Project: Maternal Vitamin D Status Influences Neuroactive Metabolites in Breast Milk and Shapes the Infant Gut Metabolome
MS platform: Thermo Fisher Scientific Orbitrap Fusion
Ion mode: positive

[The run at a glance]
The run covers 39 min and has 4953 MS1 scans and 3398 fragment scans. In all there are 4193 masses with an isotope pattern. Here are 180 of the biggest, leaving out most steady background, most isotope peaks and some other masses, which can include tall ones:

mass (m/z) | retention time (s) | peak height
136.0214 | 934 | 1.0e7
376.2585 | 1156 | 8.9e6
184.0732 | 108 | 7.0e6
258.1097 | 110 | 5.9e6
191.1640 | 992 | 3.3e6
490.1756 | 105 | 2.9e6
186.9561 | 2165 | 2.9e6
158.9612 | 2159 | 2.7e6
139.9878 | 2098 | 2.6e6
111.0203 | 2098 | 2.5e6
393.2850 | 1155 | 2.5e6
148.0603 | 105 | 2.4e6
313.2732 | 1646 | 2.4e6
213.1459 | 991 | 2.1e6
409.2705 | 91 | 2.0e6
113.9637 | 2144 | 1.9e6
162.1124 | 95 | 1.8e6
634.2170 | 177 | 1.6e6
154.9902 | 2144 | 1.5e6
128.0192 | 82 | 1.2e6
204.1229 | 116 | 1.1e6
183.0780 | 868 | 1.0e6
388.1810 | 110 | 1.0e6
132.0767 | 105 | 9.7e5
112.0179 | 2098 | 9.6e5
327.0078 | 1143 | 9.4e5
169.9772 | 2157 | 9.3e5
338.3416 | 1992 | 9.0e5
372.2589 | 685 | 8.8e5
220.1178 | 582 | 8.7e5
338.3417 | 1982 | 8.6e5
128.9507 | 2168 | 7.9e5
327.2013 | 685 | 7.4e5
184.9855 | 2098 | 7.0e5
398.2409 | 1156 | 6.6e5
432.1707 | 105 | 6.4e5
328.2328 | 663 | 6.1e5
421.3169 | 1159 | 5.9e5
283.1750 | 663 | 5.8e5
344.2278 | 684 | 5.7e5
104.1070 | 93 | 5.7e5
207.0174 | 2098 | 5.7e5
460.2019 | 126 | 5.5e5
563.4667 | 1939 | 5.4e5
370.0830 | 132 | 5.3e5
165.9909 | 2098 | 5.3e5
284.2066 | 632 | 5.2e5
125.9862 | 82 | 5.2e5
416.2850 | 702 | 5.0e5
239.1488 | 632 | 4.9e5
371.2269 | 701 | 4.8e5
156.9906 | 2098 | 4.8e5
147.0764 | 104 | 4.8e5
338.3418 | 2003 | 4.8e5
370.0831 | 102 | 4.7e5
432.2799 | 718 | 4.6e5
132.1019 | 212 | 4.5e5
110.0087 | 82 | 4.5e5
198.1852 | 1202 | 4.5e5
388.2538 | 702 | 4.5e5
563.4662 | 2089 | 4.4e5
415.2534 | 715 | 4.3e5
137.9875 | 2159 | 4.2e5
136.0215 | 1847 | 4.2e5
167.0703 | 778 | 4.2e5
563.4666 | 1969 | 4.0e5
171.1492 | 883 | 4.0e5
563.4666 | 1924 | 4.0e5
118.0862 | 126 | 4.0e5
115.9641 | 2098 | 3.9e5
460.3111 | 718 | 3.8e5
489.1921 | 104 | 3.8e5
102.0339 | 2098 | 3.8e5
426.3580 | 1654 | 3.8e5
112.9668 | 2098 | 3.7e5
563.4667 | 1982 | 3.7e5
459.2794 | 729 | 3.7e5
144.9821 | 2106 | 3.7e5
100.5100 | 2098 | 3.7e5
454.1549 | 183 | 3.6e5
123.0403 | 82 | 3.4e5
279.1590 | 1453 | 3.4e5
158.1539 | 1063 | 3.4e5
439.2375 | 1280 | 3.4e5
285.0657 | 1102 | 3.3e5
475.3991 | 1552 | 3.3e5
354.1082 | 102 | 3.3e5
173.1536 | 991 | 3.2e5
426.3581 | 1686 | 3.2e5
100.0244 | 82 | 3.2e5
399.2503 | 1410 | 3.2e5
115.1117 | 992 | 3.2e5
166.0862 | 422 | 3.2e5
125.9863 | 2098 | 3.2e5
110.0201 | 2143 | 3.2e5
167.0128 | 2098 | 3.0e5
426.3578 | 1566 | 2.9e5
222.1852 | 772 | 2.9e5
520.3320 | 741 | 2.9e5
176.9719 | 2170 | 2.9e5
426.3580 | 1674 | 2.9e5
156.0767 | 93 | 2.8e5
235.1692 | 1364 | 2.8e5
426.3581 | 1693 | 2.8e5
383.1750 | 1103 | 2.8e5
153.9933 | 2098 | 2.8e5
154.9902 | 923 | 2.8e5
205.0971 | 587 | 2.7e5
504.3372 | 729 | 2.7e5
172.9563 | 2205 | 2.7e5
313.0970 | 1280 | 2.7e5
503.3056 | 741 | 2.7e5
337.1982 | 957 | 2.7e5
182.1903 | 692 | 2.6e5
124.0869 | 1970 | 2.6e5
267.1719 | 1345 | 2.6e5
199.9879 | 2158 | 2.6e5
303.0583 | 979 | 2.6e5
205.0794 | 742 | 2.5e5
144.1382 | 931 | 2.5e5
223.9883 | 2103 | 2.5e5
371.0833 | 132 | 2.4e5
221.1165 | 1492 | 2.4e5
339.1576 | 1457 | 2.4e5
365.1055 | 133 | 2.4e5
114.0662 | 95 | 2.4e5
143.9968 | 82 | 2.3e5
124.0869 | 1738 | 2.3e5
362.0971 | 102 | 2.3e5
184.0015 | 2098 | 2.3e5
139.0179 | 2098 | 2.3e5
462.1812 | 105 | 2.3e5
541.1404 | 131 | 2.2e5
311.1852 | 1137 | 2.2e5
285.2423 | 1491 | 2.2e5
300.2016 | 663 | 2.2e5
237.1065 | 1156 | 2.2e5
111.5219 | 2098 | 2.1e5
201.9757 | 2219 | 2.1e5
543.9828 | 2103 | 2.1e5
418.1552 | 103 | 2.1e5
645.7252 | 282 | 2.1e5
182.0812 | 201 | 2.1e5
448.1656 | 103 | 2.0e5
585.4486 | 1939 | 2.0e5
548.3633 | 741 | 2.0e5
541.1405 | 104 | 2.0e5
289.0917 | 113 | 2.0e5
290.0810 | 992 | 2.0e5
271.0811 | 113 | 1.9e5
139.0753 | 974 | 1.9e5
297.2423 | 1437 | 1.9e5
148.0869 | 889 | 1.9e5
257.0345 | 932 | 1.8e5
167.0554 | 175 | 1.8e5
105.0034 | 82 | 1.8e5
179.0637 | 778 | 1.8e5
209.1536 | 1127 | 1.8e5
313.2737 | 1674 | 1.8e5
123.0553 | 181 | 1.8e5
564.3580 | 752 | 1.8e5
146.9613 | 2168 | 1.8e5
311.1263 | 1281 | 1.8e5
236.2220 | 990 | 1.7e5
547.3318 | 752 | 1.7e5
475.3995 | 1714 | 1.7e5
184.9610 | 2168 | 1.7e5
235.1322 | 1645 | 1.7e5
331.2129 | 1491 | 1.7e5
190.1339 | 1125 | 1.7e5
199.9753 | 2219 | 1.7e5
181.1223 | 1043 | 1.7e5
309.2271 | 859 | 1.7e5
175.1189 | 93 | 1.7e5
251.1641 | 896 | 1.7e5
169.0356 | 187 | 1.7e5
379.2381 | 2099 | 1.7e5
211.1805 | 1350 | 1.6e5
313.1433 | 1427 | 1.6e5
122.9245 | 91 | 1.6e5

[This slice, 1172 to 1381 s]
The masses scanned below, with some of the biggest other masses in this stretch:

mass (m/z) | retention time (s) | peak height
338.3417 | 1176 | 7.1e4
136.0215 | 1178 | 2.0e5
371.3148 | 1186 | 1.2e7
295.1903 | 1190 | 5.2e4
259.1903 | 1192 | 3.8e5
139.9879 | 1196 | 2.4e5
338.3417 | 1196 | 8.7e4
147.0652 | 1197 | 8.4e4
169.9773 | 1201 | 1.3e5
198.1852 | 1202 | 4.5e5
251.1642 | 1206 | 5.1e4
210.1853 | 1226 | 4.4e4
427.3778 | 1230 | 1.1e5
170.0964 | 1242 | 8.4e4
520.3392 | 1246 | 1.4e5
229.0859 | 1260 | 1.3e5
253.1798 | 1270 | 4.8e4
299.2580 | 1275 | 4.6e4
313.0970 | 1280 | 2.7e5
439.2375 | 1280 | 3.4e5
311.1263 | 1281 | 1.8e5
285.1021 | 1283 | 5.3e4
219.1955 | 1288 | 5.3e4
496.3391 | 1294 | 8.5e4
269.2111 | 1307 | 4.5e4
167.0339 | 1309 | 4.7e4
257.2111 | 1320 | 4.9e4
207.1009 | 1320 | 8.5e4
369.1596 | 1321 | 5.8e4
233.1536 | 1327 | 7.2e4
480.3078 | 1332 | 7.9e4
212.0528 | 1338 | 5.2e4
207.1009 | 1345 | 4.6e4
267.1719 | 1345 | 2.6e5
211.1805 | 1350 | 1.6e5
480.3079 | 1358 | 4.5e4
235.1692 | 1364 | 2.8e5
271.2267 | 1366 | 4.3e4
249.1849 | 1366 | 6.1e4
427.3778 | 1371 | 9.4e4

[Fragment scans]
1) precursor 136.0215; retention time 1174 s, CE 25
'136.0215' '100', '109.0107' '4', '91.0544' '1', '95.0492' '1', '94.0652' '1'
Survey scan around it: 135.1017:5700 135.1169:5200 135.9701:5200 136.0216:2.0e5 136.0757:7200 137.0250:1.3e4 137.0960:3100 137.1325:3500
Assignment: Composition C7H6NS+; not identified further. (p = 0.97).
Fragment ions: m/z 109.0107 C6H5S+ loss of HCN | m/z 136.0215 C7H6NS+ (precursor)

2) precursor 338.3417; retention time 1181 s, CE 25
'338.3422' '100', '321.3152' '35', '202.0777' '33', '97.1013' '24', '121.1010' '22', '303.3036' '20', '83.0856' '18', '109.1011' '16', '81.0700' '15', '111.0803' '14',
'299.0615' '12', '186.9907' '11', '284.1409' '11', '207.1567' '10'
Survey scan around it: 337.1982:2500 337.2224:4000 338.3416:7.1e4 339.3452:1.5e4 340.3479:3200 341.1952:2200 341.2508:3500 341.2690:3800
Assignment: Composition C22H44NO+; not identified further. (p = 0.98).
Fragment ions: m/z 81.0700 C6H9+ | m/z 83.0856 C6H11+ | m/z 97.1013 C7H13+ | m/z 109.1011 C8H13+ | m/z 111.0803 C7H11O+ | m/z 121.1010 C9H13+ | m/z 303.3036 C22H39+ loss of H2O + NH3 | m/z 321.3152 C22H41O+ loss of NH3 | m/z 338.3422 C22H44NO+ (precursor)

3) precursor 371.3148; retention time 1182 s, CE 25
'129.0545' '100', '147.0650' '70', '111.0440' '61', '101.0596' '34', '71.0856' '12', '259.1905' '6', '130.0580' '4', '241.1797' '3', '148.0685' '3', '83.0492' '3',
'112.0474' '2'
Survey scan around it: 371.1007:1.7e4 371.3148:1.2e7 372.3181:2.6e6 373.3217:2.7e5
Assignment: Level 2: Di(2-ethylhexyl) adipate | C22H42O4 | [M+H]+ | CCCCC(CC)COC(=O)CCCCC(=O)OCC(CC)CCCC Isomers are not excluded.
Fragment ions: m/z 71.0856 C5H11+ | m/z 83.0492 C5H7O+ | m/z 101.0596 C5H9O2+ | m/z 111.0440 C6H7O2+ | m/z 129.0545 C6H9O3+ | m/z 147.0650 C6H11O4+ | m/z 241.1797 C14H25O3+ (*C(=O)CCCCC(=O)OCC(CC)CCCC) | m/z 259.1905 C14H27O4+ (*OC(=O)CCCCC(=O)OCC(CC)CCCC)

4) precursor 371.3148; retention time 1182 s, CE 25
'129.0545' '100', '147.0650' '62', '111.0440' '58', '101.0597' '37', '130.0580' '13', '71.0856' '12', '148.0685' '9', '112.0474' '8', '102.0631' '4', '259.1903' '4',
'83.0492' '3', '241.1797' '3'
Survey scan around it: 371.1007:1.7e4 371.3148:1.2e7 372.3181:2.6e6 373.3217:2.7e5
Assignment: Di(2-ethylhexyl) adipate, C22H42O4, [M+H]+, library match (level 2). SMILES CCCCC(CC)COC(=O)CCCCC(=O)OCC(CC)CCCC.
Fragment ions: m/z 71.0856 C5H11+ | m/z 83.0492 C5H7O+ | m/z 101.0597 C5H9O2+ | m/z 111.0440 C6H7O2+ | m/z 129.0545 C6H9O3+ | m/z 147.0650 C6H11O4+ | m/z 241.1797 C14H25O3+ (*C(=O)CCCCC(=O)OCC(CC)CCCC) | m/z 259.1903 C14H27O4+ (*OC(=O)CCCCC(=O)OCC(CC)CCCC)

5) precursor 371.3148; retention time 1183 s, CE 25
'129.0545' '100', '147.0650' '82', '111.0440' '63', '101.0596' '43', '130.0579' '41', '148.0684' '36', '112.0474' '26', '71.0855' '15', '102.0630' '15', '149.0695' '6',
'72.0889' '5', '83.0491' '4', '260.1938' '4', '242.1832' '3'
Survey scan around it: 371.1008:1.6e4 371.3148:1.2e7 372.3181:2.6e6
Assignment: C22H42O4, [M+H]+: Di(2-ethylhexyl) adipate or an isomer (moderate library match). CCCCC(CC)COC(=O)CCCCC(=O)OCC(CC)CCCC.
Fragment ions: m/z 71.0855 C5H11+ | m/z 83.0491 C5H7O+ | m/z 101.0596 C5H9O2+ | m/z 111.0440 C6H7O2+ | m/z 129.0545 C6H9O3+ | m/z 147.0650 C6H11O4+

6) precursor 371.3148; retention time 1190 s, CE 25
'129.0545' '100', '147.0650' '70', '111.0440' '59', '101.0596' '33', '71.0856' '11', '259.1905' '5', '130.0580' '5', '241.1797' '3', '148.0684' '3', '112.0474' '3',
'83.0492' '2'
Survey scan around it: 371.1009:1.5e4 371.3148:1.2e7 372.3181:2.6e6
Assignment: [M+H]+, C22H42O4, CCCCC(CC)COC(=O)CCCCC(=O)OCC(CC)CCCC, Di(2-ethylhexyl) adipate [level 2].
Fragment ions: m/z 71.0856 C5H11+ | m/z 83.0492 C5H7O+ | m/z 101.0596 C5H9O2+ | m/z 111.0440 C6H7O2+ | m/z 129.0545 C6H9O3+ | m/z 147.0650 C6H11O4+ | m/z 241.1797 C14H25O3+ (*C(=O)CCCCC(=O)OCC(CC)CCCC) | m/z 259.1905 C14H27O4+ (*OC(=O)CCCCC(=O)OCC(CC)CCCC)

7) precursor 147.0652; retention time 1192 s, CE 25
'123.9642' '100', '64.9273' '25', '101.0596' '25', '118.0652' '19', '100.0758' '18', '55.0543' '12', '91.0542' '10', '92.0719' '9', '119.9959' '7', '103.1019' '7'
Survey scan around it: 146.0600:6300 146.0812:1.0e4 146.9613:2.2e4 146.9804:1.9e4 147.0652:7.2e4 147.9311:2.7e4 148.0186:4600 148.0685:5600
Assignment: Composition C6H11O4+; not identified further. Some main peaks are unassigned, so the spectrum may be mixed.

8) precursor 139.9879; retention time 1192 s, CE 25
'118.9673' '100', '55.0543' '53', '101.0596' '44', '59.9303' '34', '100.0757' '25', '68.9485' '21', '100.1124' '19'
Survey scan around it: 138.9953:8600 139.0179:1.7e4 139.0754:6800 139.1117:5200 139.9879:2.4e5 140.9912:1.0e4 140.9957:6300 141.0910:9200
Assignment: Likely inorganic or metal-containing ion. A better scan would help confirm this. (p = 0.78)

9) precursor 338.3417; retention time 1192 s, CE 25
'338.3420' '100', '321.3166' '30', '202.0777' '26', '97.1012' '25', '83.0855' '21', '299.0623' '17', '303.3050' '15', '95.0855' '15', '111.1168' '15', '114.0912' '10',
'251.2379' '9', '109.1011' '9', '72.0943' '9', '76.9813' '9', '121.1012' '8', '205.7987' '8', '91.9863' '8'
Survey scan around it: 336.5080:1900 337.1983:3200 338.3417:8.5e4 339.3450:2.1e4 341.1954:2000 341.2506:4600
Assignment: Composition C22H44NO+; not identified further. (p = 0.99).
Fragment ions: m/z 83.0855 C6H11+ | m/z 95.0855 C7H11+ | m/z 97.1012 C7H13+ | m/z 109.1011 C8H13+ | m/z 111.1168 C8H15+ | m/z 114.0912 C6H12NO+ | m/z 121.1012 C9H13+ | m/z 303.3050 C22H39+ loss of H2O + NH3 | m/z 338.3420 C22H44NO+ (precursor)

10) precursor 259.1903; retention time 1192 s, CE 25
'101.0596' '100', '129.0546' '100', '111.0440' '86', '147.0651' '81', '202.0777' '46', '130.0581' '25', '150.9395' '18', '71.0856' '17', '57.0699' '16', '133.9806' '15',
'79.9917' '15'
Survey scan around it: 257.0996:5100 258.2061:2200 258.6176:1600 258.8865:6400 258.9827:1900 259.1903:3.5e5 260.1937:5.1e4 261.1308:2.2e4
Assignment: [M+H]+ of C14H26O4; probably Mono(2-ethylhexyl) adipate, CCCCC(CC)COC(=O)CCCCC(=O)O or a near isomer. (p = 0.80). Likely class: Fatty Acyls.
Chance of each structure for C14H26O4 [M+H]+: Mono(2-ethylhexyl) adipate, CCCCC(CC)COC(=O)CCCCC(=O)O 0.20 | Diisobutyl adipate, CC(C)COC(=O)CCCCC(=O)OCC(C)C 0.04 | none of these 0.76
Fragment ions: m/z 57.0699 C4H9+ | m/z 71.0856 C5H11+ | m/z 101.0596 C5H9O2+ | m/z 111.0440 C6H7O2+ | m/z 129.0546 C6H9O3+ | m/z 147.0651 C6H11O4+

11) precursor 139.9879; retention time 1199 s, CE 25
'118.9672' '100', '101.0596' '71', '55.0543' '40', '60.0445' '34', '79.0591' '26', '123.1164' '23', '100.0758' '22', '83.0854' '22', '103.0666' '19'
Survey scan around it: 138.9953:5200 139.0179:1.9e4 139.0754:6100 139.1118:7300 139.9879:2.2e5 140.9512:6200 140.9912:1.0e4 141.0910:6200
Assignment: Likely inorganic or metal-containing ion. A better scan would help confirm this. (p = 0.78)

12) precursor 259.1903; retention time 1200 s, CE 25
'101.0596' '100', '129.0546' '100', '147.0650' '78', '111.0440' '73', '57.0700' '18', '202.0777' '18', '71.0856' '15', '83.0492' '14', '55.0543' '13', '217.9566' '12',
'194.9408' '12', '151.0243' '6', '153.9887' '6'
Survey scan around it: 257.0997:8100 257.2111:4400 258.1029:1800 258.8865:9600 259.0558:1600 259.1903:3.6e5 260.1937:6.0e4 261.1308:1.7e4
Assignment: [M+H]+ of C14H26O4; probably Mono(2-ethylhexyl) adipate, CCCCC(CC)COC(=O)CCCCC(=O)O or a near isomer. (p = 0.82). Likely class: Fatty Acyls.
Chance of each structure for C14H26O4 [M+H]+: Mono(2-ethylhexyl) adipate, CCCCC(CC)COC(=O)CCCCC(=O)O 0.20 | Diisobutyl adipate, CC(C)COC(=O)CCCCC(=O)OCC(C)C 0.04 | none of these 0.76
Fragment ions: m/z 55.0543 C4H7+ | m/z 57.0700 C4H9+ | m/z 71.0856 C5H11+ | m/z 83.0492 C5H7O+ | m/z 101.0596 C5H9O2+ | m/z 111.0440 C6H7O2+ | m/z 129.0546 C6H9O3+ | m/z 147.0650 C6H11O4+

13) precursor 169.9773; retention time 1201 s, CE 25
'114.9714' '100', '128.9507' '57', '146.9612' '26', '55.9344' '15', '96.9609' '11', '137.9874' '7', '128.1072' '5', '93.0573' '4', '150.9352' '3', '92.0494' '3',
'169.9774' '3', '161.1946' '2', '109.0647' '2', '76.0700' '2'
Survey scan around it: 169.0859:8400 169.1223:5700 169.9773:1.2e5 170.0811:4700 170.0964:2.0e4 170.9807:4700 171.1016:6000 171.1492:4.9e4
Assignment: Likely inorganic or metal-containing ion. (p = 0.80)

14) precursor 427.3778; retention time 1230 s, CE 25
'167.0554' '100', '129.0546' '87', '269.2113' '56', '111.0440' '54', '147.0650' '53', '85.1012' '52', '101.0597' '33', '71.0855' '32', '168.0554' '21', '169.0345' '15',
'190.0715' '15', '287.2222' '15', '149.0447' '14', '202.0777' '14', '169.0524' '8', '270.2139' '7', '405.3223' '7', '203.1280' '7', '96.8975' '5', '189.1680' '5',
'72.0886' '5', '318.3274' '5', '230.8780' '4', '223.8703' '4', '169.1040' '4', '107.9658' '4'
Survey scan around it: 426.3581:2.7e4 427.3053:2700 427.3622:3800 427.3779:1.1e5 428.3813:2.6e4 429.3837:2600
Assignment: Ion C26H51O4+, likely [M+H]+ of C26H50O4; structure open. (p = 0.98).
Chance of each structure for C26H50O4 [M+H]+: bis(8-methylnonyl) hexanedioate, CC(C)CCCCCCCOC(=O)CCCCC(=O)OCCCCCCCC(C)C 0.21 | didecyl hexanedioate, CCCCCCCCCCOC(=O)CCCCC(=O)OCCCCCCCCCC 0.05 | CC(C)CCCC(C)CCOC(=O)CCCCC(=O)OCCC(C)CCCC(C)C (in silico) 0.04 | bis(5-methyl-2-propan-2-ylhexyl) hexanedioate, CC(C)CCC(COC(=O)CCCCC(=O)OCC(CCC(C)C)C(C)C)C(C)C 0.04 | bis(2-ethyloctyl) hexanedioate, CCCCCCC(CC)COC(=O)CCCCC(=O)OCC(CC)CCCCCC 0.04 | none of these 0.62
Fragment ions: m/z 71.0855 C5H11+ | m/z 85.1012 C6H13+ | m/z 101.0597 C5H9O2+ | m/z 111.0440 C6H7O2+ | m/z 129.0546 C6H9O3+ | m/z 147.0650 C6H11O4+ | m/z 203.1280 C10H19O4+ | m/z 269.2113 C16H29O3+ | m/z 287.2222 C16H31O4+

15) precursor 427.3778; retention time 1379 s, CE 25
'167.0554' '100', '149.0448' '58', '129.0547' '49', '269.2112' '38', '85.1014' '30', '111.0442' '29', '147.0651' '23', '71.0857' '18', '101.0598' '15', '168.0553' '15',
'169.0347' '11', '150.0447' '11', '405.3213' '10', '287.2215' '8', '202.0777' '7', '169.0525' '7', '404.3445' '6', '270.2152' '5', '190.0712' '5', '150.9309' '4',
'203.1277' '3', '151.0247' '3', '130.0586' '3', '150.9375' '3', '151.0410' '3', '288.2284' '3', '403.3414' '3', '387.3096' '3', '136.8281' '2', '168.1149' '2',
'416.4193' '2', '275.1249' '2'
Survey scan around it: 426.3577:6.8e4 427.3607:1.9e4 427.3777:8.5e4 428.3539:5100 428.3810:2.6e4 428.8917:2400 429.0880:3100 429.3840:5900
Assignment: Ion C26H51O4+, likely [M+H]+ of C26H50O4; structure open. Some main peaks are unassigned, so the spectrum may be mixed.

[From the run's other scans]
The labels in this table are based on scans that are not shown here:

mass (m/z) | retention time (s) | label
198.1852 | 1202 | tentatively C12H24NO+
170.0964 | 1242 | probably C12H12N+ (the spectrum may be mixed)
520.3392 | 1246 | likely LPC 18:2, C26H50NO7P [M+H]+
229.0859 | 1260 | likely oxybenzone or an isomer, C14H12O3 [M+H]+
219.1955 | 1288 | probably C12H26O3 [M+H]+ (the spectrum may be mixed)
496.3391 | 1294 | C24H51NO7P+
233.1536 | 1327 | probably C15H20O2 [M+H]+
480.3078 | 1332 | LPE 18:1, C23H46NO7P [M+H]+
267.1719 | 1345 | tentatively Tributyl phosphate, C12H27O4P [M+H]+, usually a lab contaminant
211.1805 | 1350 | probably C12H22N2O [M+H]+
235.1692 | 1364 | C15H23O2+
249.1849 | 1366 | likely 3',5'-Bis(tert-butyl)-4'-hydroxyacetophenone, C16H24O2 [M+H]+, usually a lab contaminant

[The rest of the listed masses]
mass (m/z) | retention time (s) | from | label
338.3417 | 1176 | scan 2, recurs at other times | C22H44NO+ (perhaps background, or a peak's tail)
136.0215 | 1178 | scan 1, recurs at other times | C7H6NS+ (perhaps background, or a peak's tail)
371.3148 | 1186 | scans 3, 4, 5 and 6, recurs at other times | putatively Di(2-ethylhexyl) adipate, C22H42O4 [M+H]+, usually a lab contaminant (perhaps background, or a peak's tail)
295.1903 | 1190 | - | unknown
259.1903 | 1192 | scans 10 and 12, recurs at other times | likely Mono(2-ethylhexyl) adipate or an isomer, C14H26O4 [M+H]+, usually a lab contaminant (perhaps background, or a peak's tail)
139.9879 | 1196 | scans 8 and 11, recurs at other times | probably an inorganic or metal-containing ion (perhaps background, or a peak's tail)
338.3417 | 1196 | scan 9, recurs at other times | C22H44NO+ (perhaps background, or a peak's tail)
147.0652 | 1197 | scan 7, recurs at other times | probably C6H11O4+ (the spectrum may be mixed) (perhaps background, or a peak's tail)
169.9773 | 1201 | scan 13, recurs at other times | probably an inorganic or metal-containing ion (perhaps background, or a peak's tail)
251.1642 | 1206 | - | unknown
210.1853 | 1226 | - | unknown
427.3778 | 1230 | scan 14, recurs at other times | probably C26H50O4 [M+H]+ (perhaps background, or a peak's tail)
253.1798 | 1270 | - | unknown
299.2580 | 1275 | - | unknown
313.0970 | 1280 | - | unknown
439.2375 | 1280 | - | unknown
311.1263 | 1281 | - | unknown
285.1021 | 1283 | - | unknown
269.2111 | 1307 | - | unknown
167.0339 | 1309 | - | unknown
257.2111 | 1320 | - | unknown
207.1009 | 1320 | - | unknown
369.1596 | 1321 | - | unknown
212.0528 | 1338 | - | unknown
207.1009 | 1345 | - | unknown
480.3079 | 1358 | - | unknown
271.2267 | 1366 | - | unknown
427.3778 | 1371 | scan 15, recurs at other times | probably C26H50O4 [M+H]+ (the spectrum may be mixed) (perhaps background, or a peak's tail)